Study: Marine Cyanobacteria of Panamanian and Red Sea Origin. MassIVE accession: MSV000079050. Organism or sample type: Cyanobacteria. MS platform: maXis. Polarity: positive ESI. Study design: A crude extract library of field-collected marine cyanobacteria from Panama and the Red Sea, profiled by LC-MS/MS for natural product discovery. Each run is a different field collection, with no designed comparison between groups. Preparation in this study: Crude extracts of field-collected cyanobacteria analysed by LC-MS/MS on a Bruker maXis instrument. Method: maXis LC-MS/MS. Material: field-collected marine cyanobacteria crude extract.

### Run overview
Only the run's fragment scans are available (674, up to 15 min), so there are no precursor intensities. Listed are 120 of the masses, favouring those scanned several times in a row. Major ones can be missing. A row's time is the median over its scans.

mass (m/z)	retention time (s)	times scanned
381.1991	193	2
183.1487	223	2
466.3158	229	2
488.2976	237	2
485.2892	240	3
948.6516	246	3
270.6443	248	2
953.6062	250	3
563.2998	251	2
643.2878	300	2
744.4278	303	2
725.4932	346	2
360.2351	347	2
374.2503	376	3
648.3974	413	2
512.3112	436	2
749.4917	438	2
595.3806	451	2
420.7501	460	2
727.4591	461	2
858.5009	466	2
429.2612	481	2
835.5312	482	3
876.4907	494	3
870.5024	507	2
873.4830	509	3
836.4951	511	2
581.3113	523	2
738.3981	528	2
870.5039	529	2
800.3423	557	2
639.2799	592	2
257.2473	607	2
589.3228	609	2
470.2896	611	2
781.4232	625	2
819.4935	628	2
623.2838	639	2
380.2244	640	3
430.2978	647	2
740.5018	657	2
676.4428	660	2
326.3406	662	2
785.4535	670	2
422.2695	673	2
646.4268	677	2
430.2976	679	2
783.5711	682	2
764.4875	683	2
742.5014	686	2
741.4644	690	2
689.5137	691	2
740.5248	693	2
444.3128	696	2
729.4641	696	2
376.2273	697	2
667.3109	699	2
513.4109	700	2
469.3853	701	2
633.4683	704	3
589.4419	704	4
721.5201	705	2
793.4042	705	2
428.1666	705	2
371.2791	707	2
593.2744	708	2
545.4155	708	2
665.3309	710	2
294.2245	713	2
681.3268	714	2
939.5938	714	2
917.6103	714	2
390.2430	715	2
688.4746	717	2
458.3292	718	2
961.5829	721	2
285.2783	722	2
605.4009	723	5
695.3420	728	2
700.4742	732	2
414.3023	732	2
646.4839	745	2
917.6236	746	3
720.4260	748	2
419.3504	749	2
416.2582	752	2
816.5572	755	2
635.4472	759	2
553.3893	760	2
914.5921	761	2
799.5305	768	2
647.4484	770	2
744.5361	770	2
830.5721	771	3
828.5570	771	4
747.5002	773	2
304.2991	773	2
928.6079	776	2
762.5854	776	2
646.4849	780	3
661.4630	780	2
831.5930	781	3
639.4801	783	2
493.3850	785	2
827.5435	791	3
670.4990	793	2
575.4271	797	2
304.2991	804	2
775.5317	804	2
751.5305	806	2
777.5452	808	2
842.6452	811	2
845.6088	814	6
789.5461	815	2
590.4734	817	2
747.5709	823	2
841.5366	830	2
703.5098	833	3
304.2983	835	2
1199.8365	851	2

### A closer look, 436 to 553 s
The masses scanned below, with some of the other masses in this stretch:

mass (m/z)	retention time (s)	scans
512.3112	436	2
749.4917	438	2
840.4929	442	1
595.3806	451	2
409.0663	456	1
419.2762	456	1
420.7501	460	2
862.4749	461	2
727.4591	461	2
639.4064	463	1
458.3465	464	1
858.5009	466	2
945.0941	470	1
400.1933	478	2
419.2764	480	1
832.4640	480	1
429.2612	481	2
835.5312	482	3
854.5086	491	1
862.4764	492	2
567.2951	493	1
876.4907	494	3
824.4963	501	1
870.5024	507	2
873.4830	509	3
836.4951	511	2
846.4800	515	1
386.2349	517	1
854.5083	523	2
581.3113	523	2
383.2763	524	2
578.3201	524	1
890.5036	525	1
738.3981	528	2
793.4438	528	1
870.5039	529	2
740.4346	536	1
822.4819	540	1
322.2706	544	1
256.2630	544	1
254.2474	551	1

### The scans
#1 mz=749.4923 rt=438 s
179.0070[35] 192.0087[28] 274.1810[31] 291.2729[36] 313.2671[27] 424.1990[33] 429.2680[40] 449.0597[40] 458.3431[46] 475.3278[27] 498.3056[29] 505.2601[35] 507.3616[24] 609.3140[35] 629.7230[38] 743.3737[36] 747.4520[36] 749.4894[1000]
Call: Ion formula probably C40H66N6NaO6+. This ion alone may not settle the call.
Peak formulas, by exact mass: 749.4894 C40H66N6NaO6+ (precursor) | 505.2601 C29H38NaO6+ | 291.2729 C14H35N4O2+

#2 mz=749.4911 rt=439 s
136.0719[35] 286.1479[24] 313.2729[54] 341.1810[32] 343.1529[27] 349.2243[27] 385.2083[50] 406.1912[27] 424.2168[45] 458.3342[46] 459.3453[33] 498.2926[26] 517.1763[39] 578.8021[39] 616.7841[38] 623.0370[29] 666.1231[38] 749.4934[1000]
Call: Ion formula probably C40H66N6NaO6+. This ion alone may not settle the call.

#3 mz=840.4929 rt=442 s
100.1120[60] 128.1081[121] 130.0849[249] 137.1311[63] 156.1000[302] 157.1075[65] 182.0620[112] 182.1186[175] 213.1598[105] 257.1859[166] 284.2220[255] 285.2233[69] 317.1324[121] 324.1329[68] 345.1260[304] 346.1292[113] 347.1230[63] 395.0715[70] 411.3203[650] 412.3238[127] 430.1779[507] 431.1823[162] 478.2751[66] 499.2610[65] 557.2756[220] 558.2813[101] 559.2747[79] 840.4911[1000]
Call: Ion formula probably C45H70N5O8S+.
Chance of each structure for C45H69N5O8S [M+H]+: Apratoxin A, CCC(C)C1C(=O)N2CCCC2C(=O)OC(C(C)(C)C)CC(C)CC(O)C(C)C2=NC(C=C(C)C(=O)NC(Cc3ccc(OC)cc3)C(=O)N(C)C(C)C(=O)N1C)CS2: 30% | none of these: 70%
Peak formulas, by exact mass: 840.4911 C45H70N5O8S+ (precursor) | 557.2756 C29H41N4O5S+ | 284.2220 C16H30NO3+ | 257.1859 C13H25N2O3+ | 213.1598 C11H21N2O2+ | 182.1186 C10H16NO2+ | 157.1075 C6H13N4O+ | 137.1311 C10H17+ | 128.1081 C7H14NO+ | 100.1120 C6H14N+

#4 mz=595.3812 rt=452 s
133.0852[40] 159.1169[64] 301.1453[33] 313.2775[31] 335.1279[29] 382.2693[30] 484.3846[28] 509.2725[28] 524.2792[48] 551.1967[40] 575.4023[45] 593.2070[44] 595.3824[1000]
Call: Ion formula probably C31H56NaO9+. This ion alone may not settle the call.
Peak formulas, by exact mass: 595.3824 C31H56NaO9+ (precursor) | 509.2725 C25H42NaO9+ loss of C6H14 | 335.1279 C12H24NaO9+ | 313.2775 C19H37O3+ | 301.1453 C18H21O4+ | 159.1169 C12H15+

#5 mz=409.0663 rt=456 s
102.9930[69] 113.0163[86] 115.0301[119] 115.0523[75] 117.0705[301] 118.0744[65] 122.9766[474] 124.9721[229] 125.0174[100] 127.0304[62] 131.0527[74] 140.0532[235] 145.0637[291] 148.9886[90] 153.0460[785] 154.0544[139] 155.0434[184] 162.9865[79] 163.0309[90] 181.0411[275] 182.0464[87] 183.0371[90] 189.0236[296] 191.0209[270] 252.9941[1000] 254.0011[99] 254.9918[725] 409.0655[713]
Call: Tentatively Herbamide B, CC(=CC=CCC(C)C(Cl)(Cl)Cl)C(=O)NC(c1nccs1)C(C)C or a related isomer (C17H23Cl3N2OS, [M+H]+).
Chance of each structure for C17H23Cl3N2OS [M+H]+: Herbamide B, CC(=CC=CCC(C)C(Cl)(Cl)Cl)C(=O)NC(c1nccs1)C(C)C: 21% | none of these: 79%
Peak formulas, by exact mass: 409.0655 C17H24Cl3N2OS+ (precursor) | 183.0371 C5H12ClN2OS+ | 145.0637 C10H9O+ | 140.0532 C7H10NS+ | 131.0527 C6H11OS+ | 117.0705 C9H9+ | 102.9930 C4H4ClO+

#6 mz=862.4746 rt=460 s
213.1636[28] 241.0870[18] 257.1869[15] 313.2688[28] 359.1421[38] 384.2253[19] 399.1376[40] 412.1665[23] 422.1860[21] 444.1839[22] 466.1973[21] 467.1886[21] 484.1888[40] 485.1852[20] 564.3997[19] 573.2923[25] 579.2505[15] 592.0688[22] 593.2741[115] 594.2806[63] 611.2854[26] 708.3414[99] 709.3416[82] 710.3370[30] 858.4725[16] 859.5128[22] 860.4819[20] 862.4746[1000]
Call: Ion formula probably C45H69N5NaO8S+.
Chance of each structure for C45H69N5O8S [M+Na]+: Apratoxin A, CCC(C)C1C(=O)N2CCCC2C(=O)OC(C(C)(C)C)CC(C)CC(O)C(C)C2=NC(C=C(C)C(=O)NC(Cc3ccc(OC)cc3)C(=O)N(C)C(C)C(=O)N1C)CS2: 45% | none of these: 55%
Peak formulas, by exact mass: 862.4746 C45H69N5NaO8S+ (precursor) | 313.2688 C18H37N2S+

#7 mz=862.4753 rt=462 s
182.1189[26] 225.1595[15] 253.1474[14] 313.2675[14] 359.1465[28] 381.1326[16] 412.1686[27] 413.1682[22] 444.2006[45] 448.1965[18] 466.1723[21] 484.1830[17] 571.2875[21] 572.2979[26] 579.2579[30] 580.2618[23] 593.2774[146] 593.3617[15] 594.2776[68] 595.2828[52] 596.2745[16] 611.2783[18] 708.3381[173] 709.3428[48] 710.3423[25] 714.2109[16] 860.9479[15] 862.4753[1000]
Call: Tentatively Apratoxin A, CCC(C)C1C(=O)N2CCCC2C(=O)OC(C(C)(C)C)CC(C)CC(O)C(C)C2=NC(C=C(C)C(=O)NC(Cc3ccc(OC)cc3)C(=O)N(C)C(C)C(=O)N1C)CS2 or a related isomer (C45H69N5O8S, [M+Na]+).
Peak formulas, by exact mass: 862.4753 C45H69N5NaO8S+ (precursor) | 182.1189 C10H16NO2+

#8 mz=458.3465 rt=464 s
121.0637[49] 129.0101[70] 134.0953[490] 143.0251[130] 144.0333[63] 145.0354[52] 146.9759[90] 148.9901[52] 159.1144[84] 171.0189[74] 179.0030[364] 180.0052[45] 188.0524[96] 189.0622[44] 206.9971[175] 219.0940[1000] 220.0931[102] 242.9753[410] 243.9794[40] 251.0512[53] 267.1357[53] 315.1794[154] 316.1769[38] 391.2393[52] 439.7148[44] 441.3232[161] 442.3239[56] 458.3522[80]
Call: Ion formula probably C25H48NO6+. A better scan would help confirm this. Some main peaks are unassigned, so the spectrum may be mixed.

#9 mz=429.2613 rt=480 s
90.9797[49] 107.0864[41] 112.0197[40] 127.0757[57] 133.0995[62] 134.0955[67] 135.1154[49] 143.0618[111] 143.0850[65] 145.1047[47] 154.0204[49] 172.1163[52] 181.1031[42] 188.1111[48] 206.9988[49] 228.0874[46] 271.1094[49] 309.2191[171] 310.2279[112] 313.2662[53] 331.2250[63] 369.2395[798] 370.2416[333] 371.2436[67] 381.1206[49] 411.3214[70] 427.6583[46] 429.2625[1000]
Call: Ion formula probably C24H38NaO5+.
Peak formulas, by exact mass: 429.2625 C24H38NaO5+ (precursor) | 369.2395 C22H34NaO3+ loss of C2H4O2 | 181.1031 C14H13+ | 127.0757 C7H11O2+ | 107.0864 C8H11+ | 90.9797 C3NaO2+

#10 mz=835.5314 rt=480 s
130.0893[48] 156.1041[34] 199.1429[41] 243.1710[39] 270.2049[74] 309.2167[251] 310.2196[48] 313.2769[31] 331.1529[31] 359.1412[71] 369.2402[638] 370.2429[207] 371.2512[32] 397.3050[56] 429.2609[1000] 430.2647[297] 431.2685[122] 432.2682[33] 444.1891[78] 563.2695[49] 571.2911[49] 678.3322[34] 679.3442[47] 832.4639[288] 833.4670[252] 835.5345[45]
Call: Ion formula probably C48H76NaO10+.
Peak formulas, by exact mass: 835.5345 C48H76NaO10+ (precursor) | 679.3442 C37H52NaO10+ | 397.3050 C25H42NaO2+ | 309.2167 C20H30NaO+

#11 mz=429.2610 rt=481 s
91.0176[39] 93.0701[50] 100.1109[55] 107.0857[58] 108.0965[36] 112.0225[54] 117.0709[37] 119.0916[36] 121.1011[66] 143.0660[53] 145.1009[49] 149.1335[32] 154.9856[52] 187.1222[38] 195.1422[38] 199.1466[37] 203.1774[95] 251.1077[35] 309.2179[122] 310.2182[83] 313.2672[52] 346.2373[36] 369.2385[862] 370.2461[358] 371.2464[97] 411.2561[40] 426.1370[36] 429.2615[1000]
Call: Ion formula probably C24H38NaO5+.
Peak formulas, by exact mass: 429.2615 C24H38NaO5+ (precursor) | 369.2385 C22H34NaO3+ loss of C2H4O2 | 145.1009 C11H13+ | 121.1011 C9H13+ | 117.0709 C9H9+ | 107.0857 C8H11+ | 93.0701 C7H9+

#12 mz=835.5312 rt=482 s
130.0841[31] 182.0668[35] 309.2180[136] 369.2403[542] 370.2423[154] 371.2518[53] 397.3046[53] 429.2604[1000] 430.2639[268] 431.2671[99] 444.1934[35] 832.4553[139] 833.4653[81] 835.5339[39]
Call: Ion formula probably C48H76NaO10+.
Peak formulas, by exact mass: 835.5339 C48H76NaO10+ (precursor) | 397.3046 C25H42NaO2+ | 371.2518 C22H36NaO3+

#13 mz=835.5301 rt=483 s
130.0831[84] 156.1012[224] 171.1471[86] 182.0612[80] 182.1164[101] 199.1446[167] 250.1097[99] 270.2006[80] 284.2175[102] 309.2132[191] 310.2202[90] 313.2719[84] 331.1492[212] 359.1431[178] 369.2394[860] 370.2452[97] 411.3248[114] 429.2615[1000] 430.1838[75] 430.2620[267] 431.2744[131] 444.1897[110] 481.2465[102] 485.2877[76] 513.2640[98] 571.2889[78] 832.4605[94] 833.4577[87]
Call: Ion formula probably C48H76NaO10+. A better scan would help confirm this.
Peak formulas, by exact mass: 313.2719 C19H37O3+

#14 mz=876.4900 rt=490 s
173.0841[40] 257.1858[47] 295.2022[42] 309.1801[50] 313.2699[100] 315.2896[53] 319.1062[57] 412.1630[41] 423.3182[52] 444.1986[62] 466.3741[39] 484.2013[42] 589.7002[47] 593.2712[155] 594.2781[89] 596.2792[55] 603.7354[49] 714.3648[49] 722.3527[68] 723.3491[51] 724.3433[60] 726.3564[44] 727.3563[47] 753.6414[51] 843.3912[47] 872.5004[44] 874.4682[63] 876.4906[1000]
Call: Tentatively Apratoxin H, CCC(C)C1C(=O)N2CCCCC2C(=O)OC(C(C)(C)C)CC(C)CC(O)C(C)C2=NC(C=C(C)C(=O)NC(Cc3ccc(OC)cc3)C(=O)N(C)C(C)C(=O)N1C)CS2 or a related isomer (C46H71N5O8S, [M+Na]+). This ion alone may not settle the call.
Peak formulas, by exact mass: 876.4906 C46H71N5NaO8S+ (precursor) | 723.3491 C38H51N4O8S+ | 315.2896 C19H39O3+ | 313.2699 C18H37N2S+

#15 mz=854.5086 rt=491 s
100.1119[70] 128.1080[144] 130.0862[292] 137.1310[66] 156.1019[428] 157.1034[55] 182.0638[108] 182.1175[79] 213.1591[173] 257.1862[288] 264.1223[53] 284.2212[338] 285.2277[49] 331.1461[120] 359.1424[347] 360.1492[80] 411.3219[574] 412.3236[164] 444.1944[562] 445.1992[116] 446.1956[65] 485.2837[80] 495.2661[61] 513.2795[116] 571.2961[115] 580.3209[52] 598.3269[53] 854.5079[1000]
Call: Elutes with scan 14, and the two masses fit one molecule, C46H71N5O8S, as [M+Na]+ there and [M+H]+ here. Tentatively Apratoxin H, CCC(C)C1C(=O)N2CCCCC2C(=O)OC(C(C)(C)C)CC(C)CC(O)C(C)C2=NC(C=C(C)C(=O)NC(Cc3ccc(OC)cc3)C(=O)N(C)C(C)C(=O)N1C)CS2 or a related isomer (C46H71N5O8S, [M+H]+).
Peak formulas, by exact mass: 854.5079 C46H72N5O8S+ (precursor) | 284.2212 C16H30NO3+ | 257.1862 C13H25N2O3+ | 213.1591 C11H21N2O2+ | 182.1175 C10H16NO2+ | 182.0638 C9H12NOS+ | 156.1019 C8H14NO2+ | 137.1310 C10H17+ | 130.0862 C6H12NO2+ | 128.1080 C7H14NO+ | 100.1119 C6H14N+

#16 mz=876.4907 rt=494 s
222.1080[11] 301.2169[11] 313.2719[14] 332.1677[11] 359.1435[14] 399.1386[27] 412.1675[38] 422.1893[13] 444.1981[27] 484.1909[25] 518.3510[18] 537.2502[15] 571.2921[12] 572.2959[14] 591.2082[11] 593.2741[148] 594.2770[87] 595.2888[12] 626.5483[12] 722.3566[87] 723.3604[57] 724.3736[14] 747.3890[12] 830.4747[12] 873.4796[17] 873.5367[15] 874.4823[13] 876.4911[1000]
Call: Tentatively Apratoxin H, CCC(C)C1C(=O)N2CCCCC2C(=O)OC(C(C)(C)C)CC(C)CC(O)C(C)C2=NC(C=C(C)C(=O)NC(Cc3ccc(OC)cc3)C(=O)N(C)C(C)C(=O)N1C)CS2 or a related isomer (C46H71N5O8S, [M+Na]+). This ion alone may not settle the call.
Peak formulas, by exact mass: 876.4911 C46H71N5NaO8S+ (precursor) | 313.2719 C19H37O3+

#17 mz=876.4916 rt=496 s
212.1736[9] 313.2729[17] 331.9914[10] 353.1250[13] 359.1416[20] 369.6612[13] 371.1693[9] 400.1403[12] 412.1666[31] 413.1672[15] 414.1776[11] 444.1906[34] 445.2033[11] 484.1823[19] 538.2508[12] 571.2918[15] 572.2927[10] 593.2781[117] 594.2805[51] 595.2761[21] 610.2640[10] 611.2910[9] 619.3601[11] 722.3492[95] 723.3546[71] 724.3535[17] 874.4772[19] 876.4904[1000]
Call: Ion C46H71N5NaO8S+, likely [M+Na]+ of C46H71N5O8S; structure open. This ion alone may not settle the call.
Peak formulas, by exact mass: 876.4904 C46H71N5NaO8S+ (precursor) | 313.2729 C19H37O3+

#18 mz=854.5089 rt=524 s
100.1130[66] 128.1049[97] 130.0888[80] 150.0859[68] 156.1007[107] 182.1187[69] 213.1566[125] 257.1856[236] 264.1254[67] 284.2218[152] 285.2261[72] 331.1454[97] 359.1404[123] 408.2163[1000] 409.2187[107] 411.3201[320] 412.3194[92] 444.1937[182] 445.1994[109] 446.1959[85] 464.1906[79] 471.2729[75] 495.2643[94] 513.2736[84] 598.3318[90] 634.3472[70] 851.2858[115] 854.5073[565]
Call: Ion formula probably C46H72N5O8S+.
Chance of each structure for C46H71N5O8S [M+H]+: Apratoxin H, CCC(C)C1C(=O)N2CCCCC2C(=O)OC(C(C)(C)C)CC(C)CC(O)C(C)C2=NC(C=C(C)C(=O)NC(Cc3ccc(OC)cc3)C(=O)N(C)C(C)C(=O)N1C)CS2: 39% | none of these: 61%
Peak formulas, by exact mass: 854.5073 C46H72N5O8S+ (precursor) | 284.2218 C16H30NO3+ | 257.1856 C13H25N2O3+ | 182.1187 C10H16NO2+ | 150.0859 C4H12N3O3+ | 100.1130 C6H14N+

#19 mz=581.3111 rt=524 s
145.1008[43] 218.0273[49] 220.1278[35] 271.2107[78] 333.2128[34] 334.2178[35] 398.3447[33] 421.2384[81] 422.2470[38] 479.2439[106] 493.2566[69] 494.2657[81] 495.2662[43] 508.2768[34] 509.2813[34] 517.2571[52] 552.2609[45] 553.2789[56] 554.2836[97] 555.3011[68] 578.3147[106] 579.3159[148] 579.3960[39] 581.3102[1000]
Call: Ion C35H41N4O4+, likely [M+H]+ of C35H40N4O4; structure open. A better scan would help confirm this.
Peak formulas, by exact mass: 581.3102 C35H41N4O4+ (precursor) | 555.3011 C33H39N4O4+ loss of C2H2 | 553.2789 C33H37N4O4+ loss of C2H4 | 517.2571 C33H33N4O2+ | 509.2813 C33H37N2O3+ loss of C2H4N2O | 495.2662 C32H35N2O3+ loss of C3H6N2O | 494.2657 C33H36NO3+ loss of C2H5N3O | 493.2566 C31H33N4O2+ loss of C4H8O2 | 479.2439 C30H31N4O2+ | 334.2178 C23H28NO+ | 271.2107 C13H27N4O2+ | 220.1278 C8H18N3O4+ | 145.1008 C11H13+

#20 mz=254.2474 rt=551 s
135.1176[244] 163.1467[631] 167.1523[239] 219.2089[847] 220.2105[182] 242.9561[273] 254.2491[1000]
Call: Ion formula probably C16H32NO+.

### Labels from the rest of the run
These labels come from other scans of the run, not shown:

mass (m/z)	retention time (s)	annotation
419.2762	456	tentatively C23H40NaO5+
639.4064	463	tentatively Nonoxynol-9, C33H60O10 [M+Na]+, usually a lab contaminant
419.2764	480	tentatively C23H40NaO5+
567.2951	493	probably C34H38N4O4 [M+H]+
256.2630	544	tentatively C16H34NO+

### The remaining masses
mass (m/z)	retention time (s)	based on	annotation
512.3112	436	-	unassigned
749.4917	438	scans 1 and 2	tentatively C40H66N6NaO6+
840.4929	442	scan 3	tentatively C45H70N5O8S+
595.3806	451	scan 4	tentatively C31H56NaO9+
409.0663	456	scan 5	tentatively Herbamide B or an isomer, C17H23Cl3N2OS [M+H]+
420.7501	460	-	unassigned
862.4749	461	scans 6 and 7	tentatively Apratoxin A or an isomer, C45H69N5O8S [M+Na]+
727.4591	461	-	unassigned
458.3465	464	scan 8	tentatively C25H48NO6+ (the spectrum may be mixed)
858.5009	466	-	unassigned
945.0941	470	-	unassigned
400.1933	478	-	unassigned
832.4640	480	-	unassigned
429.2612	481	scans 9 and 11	tentatively C24H38NaO5+
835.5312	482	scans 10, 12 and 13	tentatively C48H76NaO10+
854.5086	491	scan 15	tentatively Apratoxin H or an isomer, C46H71N5O8S [M+H]+
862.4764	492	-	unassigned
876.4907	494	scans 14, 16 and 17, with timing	probably [M+Na]+ of the molecule that gives 854.5086 (tentatively Apratoxin H or an isomer)
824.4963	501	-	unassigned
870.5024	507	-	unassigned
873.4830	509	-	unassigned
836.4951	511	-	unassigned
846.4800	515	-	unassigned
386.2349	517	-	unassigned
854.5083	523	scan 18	tentatively C46H72N5O8S+
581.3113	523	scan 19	probably C35H40N4O4 [M+H]+
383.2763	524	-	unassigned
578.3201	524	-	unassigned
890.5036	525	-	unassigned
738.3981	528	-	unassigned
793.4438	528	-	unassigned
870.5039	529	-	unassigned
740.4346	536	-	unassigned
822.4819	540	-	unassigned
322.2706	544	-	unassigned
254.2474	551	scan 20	tentatively C16H32NO+

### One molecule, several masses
- At 491 s, 2 masses probably come from one molecule, tentatively Apratoxin H or an isomer (C46H71N5O8S): 854.5086 [M+H]+ and 876.4907 [M+Na]+.